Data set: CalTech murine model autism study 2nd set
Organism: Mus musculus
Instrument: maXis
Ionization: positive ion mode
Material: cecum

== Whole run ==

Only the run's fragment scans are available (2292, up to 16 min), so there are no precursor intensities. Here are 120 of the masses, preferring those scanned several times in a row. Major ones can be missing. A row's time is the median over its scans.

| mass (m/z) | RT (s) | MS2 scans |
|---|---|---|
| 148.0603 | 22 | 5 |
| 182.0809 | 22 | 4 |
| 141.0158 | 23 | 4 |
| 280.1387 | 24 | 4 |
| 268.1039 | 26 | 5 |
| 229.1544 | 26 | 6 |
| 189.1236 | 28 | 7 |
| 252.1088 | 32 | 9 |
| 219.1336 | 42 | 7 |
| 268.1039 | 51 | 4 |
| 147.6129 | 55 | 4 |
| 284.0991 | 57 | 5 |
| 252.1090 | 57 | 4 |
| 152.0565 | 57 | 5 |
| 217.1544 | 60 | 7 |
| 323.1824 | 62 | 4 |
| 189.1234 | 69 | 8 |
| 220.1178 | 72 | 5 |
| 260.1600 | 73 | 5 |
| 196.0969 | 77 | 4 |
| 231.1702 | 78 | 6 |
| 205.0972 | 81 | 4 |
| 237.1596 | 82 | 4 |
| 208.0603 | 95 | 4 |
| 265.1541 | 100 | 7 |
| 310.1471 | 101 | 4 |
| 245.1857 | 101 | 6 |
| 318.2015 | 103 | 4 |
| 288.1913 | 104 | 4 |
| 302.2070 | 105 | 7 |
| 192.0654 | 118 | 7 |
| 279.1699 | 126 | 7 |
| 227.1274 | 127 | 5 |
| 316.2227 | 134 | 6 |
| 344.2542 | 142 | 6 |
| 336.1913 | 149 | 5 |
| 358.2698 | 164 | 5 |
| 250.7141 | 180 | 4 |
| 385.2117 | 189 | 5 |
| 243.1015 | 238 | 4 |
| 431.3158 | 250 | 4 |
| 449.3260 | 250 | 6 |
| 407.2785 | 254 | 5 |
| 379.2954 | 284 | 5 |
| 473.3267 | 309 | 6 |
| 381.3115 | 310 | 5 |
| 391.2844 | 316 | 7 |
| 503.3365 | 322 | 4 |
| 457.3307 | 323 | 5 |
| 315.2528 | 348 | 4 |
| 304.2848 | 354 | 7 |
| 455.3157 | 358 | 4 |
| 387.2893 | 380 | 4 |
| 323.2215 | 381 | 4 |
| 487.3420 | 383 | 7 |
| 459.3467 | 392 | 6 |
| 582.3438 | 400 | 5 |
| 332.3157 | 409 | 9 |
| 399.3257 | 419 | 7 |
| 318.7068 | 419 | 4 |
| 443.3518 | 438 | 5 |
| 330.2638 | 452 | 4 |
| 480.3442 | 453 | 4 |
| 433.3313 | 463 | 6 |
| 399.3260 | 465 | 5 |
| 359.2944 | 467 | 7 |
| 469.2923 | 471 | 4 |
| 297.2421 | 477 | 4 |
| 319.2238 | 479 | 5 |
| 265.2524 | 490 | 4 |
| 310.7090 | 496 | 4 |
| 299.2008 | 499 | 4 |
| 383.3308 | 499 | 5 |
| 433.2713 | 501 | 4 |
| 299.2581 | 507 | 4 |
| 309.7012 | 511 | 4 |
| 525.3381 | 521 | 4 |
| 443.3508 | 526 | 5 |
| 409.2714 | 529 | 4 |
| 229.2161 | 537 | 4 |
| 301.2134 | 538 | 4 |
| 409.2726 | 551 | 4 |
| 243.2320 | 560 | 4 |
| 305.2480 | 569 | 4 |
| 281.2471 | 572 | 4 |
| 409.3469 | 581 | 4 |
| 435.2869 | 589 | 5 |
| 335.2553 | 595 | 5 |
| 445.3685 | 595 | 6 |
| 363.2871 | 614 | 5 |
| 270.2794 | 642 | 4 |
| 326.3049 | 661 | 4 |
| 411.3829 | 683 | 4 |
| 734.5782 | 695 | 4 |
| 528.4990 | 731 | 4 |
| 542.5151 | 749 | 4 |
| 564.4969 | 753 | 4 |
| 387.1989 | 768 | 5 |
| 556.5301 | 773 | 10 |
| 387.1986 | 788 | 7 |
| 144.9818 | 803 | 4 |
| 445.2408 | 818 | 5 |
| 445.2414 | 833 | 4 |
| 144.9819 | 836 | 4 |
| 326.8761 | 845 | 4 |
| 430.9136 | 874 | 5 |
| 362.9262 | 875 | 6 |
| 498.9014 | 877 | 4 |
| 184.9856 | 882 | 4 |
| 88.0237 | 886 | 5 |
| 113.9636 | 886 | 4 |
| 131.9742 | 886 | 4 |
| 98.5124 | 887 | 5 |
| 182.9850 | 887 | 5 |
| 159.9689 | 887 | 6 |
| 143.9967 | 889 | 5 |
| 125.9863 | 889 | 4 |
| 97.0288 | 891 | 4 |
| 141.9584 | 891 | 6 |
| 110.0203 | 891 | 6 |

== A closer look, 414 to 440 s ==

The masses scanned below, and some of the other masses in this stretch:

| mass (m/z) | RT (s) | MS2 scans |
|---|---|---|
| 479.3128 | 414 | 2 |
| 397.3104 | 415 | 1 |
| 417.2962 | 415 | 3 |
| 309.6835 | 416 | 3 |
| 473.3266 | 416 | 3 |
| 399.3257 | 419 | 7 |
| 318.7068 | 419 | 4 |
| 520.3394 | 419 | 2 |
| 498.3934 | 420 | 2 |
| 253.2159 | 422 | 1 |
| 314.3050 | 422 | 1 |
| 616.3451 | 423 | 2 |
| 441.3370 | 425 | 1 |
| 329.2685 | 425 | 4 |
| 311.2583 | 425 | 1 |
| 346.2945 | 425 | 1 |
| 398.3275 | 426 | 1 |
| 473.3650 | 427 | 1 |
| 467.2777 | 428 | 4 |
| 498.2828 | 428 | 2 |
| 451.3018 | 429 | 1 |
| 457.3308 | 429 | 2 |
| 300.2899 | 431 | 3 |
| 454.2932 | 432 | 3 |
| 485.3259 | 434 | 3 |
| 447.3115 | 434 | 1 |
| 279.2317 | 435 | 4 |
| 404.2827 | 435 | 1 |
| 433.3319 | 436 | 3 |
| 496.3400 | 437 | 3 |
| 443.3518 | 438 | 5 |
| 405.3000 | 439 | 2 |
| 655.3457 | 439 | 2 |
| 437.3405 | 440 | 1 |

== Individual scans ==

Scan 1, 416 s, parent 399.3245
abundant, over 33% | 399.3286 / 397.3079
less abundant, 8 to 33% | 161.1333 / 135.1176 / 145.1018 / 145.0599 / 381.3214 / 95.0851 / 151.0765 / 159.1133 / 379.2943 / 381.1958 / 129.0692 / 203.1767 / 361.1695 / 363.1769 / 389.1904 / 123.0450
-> Tentative composition C27H43O2+.

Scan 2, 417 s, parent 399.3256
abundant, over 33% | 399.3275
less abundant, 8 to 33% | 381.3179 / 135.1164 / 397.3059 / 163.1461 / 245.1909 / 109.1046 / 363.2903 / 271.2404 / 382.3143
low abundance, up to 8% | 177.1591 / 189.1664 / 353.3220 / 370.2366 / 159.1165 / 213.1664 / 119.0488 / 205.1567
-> Composition C27H43O2+; not identified further.

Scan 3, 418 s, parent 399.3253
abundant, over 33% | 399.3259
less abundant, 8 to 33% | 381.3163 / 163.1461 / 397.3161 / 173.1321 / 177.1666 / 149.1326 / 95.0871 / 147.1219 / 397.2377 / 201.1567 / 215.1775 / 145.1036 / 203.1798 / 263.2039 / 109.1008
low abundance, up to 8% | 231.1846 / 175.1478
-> Composition C27H43O2+; not identified further.

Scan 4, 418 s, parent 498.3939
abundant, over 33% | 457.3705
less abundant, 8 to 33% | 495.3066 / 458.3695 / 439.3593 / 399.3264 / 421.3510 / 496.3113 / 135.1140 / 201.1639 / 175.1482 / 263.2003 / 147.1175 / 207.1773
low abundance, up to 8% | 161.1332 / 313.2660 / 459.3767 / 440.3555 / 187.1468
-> Tentative composition C32H52NO3+. Estimated probability 0.51.
Peaks:
m/z 147.1175 C11H15+
m/z 161.1332 C12H17+
m/z 175.1482 C13H19+
m/z 187.1468 C14H19+
m/z 201.1639 C15H21+
m/z 263.2003 C17H27O2+
m/z 399.3264 C27H43O2+
m/z 439.3593 C30H47O2+
m/z 440.3555 C29H46NO2+
m/z 457.3705 C30H49O3+

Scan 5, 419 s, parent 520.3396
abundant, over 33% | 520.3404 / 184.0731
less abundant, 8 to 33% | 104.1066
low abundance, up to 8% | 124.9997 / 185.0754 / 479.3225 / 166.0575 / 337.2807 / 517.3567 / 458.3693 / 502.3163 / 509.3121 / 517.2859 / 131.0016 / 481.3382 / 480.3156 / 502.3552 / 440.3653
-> [M+H]+ of LPC 18:2, C26H50NO7P (rule-based lipid annotation).
Peaks:
m/z 104.1066 C5H14NO+
m/z 124.9997 C2H6O4P+
m/z 184.0731 C5H15NO4P+
m/z 520.3404 C26H51NO7P+ (precursor)

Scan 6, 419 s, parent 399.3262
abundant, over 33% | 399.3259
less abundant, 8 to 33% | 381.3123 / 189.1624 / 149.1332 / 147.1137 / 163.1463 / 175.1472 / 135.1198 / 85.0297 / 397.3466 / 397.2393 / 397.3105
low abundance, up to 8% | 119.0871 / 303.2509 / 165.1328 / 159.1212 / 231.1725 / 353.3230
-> Composition C27H43O2+; not identified further.

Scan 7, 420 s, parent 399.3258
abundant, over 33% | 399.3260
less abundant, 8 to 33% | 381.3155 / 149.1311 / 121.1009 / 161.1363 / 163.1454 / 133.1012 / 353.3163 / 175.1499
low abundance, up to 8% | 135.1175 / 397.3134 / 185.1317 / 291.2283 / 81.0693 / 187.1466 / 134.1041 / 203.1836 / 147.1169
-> Composition C27H43O2+; not identified further.

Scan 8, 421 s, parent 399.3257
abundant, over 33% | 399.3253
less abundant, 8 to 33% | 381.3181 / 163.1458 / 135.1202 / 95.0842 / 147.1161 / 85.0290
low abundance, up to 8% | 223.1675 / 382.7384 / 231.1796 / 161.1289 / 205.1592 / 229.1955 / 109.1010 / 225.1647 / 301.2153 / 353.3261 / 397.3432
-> Composition C27H43O2+; not identified further.

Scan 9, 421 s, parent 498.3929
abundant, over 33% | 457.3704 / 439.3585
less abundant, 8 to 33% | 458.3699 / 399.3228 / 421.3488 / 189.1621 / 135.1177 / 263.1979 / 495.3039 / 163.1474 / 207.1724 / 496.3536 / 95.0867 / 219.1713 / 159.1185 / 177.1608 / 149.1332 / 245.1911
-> Fragments with one fitting formula: 149.1332 C11H17+, 135.1177 C10H15+, 95.0867 C7H11+.

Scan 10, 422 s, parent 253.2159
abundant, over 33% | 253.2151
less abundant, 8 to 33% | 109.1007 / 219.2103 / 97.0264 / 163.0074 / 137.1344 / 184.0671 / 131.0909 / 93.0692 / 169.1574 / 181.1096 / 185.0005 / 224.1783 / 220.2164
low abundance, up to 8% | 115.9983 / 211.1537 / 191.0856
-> Tentative composition C16H29O2+.

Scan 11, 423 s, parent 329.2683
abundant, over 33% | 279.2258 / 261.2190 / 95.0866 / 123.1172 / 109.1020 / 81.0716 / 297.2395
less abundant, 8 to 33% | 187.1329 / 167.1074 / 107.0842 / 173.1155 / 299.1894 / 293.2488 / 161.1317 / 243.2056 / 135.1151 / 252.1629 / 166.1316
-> Composition C19H37O4+; not identified further. A better scan would help confirm this.

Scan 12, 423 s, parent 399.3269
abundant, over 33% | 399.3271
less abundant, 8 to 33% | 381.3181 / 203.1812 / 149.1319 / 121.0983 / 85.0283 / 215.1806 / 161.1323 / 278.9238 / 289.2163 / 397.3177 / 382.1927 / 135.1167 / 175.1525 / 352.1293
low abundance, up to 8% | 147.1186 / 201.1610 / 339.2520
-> Composition C27H43O2+; not identified further.

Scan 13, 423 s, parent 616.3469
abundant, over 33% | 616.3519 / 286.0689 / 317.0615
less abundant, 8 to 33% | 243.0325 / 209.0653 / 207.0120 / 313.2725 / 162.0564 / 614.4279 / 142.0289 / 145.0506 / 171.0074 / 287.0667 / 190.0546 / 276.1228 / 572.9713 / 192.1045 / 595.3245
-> No annotation.

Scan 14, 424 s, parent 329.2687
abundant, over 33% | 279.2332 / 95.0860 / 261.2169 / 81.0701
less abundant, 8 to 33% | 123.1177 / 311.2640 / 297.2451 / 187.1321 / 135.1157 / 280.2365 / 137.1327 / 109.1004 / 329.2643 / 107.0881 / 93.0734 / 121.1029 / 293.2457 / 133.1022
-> Composition C19H37O4+; not identified further. Estimated probability 1.00.
Peaks:
m/z 81.0701 C6H9+
m/z 95.0860 C7H11+
m/z 109.1004 C8H13+
m/z 123.1177 C9H15+
m/z 133.1022 C10H13+
m/z 135.1157 C10H15+
m/z 137.1327 C10H17+
m/z 187.1321 C10H19O3+
m/z 279.2332 C18H31O2+
m/z 293.2457 C19H33O2+

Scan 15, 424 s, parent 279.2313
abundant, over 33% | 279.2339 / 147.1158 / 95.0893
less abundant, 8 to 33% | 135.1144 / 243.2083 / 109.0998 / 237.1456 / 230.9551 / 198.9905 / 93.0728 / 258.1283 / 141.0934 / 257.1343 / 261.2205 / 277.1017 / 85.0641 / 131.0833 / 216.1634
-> Composition C18H31O2+; not identified further.

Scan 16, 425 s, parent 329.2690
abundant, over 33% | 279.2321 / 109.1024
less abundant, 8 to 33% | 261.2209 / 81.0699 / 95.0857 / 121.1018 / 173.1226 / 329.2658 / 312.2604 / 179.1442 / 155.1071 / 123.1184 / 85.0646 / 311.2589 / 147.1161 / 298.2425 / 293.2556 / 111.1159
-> Likely formula C19H36O4 ([M+H]+, ion C19H37O4+). Estimated probability 0.91.
Peaks:
m/z 81.0699 C6H9+
m/z 85.0646 C5H9O+
m/z 95.0857 C7H11+
m/z 109.1024 C8H13+
m/z 111.1159 C8H15+
m/z 121.1018 C9H13+
m/z 147.1161 C11H15+
m/z 155.1071 C9H15O2+
m/z 179.1442 C12H19O+
m/z 261.2209 C18H29O+
m/z 279.2321 C18H31O2+
m/z 311.2589 C19H35O3+
m/z 329.2658 C19H37O4+ (precursor)

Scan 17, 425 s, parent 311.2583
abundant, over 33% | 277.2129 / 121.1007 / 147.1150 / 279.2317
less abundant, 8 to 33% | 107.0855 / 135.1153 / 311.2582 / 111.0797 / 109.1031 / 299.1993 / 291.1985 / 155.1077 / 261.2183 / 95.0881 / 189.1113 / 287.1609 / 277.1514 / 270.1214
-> Comes out with scan 16, and the two masses fit one molecule, C19H36O4, as [M+H]+ there and [M+H-H2O]+ here. That would make the ion C19H35O3+.

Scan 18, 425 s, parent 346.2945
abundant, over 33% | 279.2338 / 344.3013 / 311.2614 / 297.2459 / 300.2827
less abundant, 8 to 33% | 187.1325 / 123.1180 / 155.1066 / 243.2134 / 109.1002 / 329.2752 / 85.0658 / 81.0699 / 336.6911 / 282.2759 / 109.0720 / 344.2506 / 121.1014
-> Elutes with scan 16, and the two masses fit one molecule, C19H36O4, as [M+H]+ there and [M+NH4]+ here. That would make the ion C19H40NO4+.

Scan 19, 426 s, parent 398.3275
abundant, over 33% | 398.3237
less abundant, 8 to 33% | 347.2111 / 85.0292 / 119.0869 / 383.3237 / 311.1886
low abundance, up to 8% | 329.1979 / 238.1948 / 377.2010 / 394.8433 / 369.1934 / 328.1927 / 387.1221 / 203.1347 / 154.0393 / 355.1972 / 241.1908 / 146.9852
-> Tentative composition C23H44NO4+.

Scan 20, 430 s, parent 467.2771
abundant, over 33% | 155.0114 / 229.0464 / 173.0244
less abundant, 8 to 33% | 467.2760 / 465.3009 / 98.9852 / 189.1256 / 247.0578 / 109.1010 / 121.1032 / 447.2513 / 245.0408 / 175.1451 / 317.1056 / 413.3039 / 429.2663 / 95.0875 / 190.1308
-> Tentative composition C22H44O8P+. Estimated probability 0.58.
Peaks:
m/z 98.9852 H4O4P+
m/z 109.1010 C8H13+
m/z 155.0114 C3H8O5P+
m/z 229.0464 C6H14O7P+
m/z 245.0408 C6H14O8P+
m/z 247.0578 C6H16O8P+
m/z 467.2760 C22H44O8P+ (precursor)

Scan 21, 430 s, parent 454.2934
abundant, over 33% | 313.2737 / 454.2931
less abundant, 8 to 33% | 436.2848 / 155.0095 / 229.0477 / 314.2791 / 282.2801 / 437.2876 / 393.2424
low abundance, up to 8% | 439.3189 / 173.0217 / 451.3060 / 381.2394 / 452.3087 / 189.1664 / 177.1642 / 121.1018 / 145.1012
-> LPE 16:0, C21H44NO7P, [M+H]+; lysophosphatidylethanolamine by its class-specific fragments.
Peaks:
m/z 155.0095 C3H8O5P+
m/z 173.0217 C3H10O6P+
m/z 229.0477 C6H14O7P+
m/z 282.2801 C18H36NO+
m/z 313.2737 C19H37O3+
m/z 381.2394 C18H38O6P+
m/z 393.2424 C19H38O6P+
m/z 436.2848 C21H43NO6P+
m/z 454.2931 C21H45NO7P+ (precursor)

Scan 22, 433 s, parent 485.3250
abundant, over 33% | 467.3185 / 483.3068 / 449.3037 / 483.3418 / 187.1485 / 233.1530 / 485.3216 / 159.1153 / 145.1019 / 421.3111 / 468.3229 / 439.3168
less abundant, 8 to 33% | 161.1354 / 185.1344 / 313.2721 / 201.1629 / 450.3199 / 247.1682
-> Tentative composition C30H45O5+.

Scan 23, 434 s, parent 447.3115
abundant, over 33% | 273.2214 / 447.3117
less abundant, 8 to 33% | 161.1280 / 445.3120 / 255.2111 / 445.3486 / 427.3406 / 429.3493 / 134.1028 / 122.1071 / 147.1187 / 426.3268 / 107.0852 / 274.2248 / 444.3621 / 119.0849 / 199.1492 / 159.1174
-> Likely formula C27H42O5 ([M+H]+, ion C27H43O5+).

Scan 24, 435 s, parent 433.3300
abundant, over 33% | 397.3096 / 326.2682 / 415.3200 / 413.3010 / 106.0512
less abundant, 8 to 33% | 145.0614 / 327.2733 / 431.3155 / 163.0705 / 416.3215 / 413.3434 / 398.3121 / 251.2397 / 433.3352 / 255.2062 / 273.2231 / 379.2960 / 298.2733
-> Composition C27H45O4+; not identified further.

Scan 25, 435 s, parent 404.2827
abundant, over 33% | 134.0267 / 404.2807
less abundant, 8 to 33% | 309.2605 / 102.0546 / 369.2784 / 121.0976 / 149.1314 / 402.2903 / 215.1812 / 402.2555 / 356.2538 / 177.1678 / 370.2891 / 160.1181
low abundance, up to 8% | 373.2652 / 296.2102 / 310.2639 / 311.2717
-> Tentative composition C21H42NO4S+. Estimated probability 0.62.
Peaks:
m/z 102.0546 C4H8NO2+
m/z 134.0267 C4H8NO2S+
m/z 149.1314 C11H17+
m/z 309.2605 C20H37S+
m/z 404.2807 C21H42NO4S+ (precursor)

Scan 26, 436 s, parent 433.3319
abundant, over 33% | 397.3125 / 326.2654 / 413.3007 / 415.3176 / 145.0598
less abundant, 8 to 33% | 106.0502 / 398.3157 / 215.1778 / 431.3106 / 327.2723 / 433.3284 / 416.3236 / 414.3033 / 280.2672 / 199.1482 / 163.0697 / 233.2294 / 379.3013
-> Composition C27H45O4+; not identified further. Some main peaks are unassigned, so the spectrum may be mixed.

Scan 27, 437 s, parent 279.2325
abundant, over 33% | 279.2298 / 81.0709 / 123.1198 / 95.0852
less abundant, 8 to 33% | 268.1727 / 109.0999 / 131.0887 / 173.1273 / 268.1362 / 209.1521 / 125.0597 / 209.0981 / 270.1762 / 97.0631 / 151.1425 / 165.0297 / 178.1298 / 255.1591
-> Composition C18H31O2+; not identified further.

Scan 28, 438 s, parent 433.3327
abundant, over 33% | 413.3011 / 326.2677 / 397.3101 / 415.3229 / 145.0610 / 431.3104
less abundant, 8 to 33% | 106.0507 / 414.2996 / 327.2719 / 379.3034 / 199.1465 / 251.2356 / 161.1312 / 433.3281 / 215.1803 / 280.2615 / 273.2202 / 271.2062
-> Composition C27H45O4+; not identified further.

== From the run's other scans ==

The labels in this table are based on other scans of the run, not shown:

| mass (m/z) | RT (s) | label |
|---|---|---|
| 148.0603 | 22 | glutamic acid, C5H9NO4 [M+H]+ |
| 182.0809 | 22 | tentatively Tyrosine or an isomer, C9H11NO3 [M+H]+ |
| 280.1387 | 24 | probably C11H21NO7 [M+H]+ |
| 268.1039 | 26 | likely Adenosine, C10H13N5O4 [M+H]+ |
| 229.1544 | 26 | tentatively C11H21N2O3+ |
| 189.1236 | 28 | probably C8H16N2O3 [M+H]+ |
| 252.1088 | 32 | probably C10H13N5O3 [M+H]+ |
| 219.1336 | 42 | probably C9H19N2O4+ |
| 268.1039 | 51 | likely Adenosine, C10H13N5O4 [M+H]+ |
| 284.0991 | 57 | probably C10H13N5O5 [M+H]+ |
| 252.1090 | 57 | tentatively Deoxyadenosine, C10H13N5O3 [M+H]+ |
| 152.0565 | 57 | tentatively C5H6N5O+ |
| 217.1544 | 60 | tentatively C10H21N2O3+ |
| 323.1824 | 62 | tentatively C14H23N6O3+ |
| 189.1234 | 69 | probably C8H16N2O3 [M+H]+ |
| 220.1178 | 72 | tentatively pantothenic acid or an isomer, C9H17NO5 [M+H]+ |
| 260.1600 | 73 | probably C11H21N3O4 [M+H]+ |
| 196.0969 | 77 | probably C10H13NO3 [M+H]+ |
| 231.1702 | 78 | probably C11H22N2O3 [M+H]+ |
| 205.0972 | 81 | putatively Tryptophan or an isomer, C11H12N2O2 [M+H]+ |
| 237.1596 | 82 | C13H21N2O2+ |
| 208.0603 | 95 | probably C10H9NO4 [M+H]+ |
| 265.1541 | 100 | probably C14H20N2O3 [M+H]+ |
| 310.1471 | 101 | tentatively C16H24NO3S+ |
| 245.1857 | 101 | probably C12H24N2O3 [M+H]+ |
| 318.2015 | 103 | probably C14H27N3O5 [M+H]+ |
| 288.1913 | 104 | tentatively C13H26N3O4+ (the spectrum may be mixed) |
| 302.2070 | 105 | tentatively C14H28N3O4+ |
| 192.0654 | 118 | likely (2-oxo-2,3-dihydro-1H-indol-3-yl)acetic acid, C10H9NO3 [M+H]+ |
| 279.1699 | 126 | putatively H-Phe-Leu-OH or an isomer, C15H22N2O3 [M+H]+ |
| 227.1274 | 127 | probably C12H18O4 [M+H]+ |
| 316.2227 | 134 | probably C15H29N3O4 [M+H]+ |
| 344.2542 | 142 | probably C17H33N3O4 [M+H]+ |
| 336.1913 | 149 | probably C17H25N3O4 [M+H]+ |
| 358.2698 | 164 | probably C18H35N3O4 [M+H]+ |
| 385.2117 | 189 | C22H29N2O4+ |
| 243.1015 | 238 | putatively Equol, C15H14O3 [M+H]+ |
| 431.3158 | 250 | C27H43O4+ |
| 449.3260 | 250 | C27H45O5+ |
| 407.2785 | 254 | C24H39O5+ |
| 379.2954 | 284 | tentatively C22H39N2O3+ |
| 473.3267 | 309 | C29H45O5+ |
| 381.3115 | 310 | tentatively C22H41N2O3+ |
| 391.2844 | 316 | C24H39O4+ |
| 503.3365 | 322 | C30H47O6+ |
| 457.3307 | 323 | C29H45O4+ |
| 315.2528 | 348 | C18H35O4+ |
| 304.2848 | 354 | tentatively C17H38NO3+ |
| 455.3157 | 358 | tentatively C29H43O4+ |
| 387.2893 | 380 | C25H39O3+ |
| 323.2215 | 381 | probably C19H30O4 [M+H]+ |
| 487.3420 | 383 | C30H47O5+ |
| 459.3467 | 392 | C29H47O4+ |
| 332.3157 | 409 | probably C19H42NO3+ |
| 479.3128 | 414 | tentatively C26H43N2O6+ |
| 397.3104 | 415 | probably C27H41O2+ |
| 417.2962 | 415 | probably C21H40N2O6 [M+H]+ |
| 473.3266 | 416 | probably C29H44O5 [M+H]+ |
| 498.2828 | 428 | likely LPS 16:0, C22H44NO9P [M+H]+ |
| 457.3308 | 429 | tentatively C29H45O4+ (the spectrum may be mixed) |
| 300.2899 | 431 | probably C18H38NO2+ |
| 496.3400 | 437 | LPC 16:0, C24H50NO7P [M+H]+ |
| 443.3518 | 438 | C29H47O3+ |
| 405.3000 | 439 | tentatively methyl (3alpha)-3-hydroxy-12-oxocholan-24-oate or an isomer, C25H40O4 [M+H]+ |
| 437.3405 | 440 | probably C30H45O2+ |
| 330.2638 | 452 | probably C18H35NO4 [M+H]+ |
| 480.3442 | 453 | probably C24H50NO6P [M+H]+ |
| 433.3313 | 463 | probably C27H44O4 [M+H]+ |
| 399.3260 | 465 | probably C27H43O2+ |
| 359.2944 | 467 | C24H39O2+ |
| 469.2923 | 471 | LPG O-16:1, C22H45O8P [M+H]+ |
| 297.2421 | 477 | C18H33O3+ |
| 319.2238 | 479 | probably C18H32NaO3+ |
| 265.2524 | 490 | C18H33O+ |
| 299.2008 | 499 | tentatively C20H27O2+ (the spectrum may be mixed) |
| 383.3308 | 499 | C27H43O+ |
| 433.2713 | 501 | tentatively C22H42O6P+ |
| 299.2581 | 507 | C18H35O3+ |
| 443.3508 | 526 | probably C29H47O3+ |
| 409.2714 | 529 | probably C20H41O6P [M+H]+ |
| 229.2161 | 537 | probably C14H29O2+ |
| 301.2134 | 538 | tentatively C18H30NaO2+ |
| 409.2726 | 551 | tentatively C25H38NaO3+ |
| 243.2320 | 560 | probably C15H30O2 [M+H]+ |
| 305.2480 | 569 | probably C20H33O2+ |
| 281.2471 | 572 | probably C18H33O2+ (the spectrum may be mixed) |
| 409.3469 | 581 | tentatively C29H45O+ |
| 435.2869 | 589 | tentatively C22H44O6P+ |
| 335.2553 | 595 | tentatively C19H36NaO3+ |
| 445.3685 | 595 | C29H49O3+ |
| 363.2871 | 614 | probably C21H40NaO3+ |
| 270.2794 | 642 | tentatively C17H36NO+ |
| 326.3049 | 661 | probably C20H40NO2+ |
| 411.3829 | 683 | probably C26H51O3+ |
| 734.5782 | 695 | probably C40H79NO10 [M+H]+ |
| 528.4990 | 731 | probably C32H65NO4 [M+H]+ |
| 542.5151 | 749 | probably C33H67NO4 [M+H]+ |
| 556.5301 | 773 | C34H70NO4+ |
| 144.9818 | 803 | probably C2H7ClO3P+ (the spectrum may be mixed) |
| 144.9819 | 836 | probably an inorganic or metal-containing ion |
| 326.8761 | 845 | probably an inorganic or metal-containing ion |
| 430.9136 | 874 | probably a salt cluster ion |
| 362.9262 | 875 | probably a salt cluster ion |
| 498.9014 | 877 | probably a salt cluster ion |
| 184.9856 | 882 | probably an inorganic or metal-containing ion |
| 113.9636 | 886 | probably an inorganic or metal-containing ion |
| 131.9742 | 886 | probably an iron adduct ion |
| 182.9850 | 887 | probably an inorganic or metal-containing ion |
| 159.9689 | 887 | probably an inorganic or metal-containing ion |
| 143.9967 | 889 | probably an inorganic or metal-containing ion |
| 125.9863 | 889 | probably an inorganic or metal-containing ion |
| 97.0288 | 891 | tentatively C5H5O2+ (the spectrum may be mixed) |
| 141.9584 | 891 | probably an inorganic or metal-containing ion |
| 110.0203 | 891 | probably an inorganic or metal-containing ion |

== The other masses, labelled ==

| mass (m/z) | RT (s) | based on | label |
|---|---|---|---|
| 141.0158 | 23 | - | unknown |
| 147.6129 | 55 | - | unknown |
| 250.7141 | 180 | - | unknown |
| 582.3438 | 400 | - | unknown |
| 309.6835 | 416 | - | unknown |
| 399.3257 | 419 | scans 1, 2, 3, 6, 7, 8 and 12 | tentatively C27H43O2+ |
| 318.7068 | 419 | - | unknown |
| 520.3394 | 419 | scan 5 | LPC 18:2, C26H50NO7P [M+H]+ |
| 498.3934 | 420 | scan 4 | tentatively C32H52NO3+ |
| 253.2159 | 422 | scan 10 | tentatively C16H29O2+ |
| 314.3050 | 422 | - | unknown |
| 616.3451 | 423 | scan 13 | unknown |
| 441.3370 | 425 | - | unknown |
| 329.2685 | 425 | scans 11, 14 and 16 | probably C19H36O4 [M+H]+ |
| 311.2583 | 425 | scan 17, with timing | probably [M+H-H2O]+ of the molecule that gives 329.2685 (C19H36O4) |
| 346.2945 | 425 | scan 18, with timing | probably [M+NH4]+ of the molecule that gives 329.2685 (C19H36O4) |
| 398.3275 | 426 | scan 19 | tentatively C23H44NO4+ |
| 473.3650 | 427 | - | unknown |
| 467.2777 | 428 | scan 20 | tentatively C22H44O8P+ |
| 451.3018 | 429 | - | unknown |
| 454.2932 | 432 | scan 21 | LPE 16:0, C21H44NO7P [M+H]+ |
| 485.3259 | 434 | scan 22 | tentatively C30H45O5+ |
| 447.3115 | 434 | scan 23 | probably C27H42O5 [M+H]+ |
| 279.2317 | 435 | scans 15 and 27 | probably C18H31O2+ |
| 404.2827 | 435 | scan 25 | tentatively C21H42NO4S+ |
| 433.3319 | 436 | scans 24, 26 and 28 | probably C27H45O4+ |
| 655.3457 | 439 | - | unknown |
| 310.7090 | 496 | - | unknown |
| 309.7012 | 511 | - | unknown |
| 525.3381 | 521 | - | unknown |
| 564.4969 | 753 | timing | probably [M+Na]+ of the molecule that gives 542.5151 (C33H67NO4) |
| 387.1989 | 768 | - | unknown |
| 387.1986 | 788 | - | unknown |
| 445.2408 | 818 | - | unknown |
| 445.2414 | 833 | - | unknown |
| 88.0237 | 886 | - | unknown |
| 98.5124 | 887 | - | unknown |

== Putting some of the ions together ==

- At 425 s, 3 masses probably come from one molecule, C19H36O4: 329.2685 [M+H]+, 346.2945 [M+NH4]+ and 311.2583 [M+H-H2O]+.
- At 749 s, 2 masses probably come from one molecule, C33H67NO4: 542.5151 [M+H]+ and 564.4969 [M+Na]+.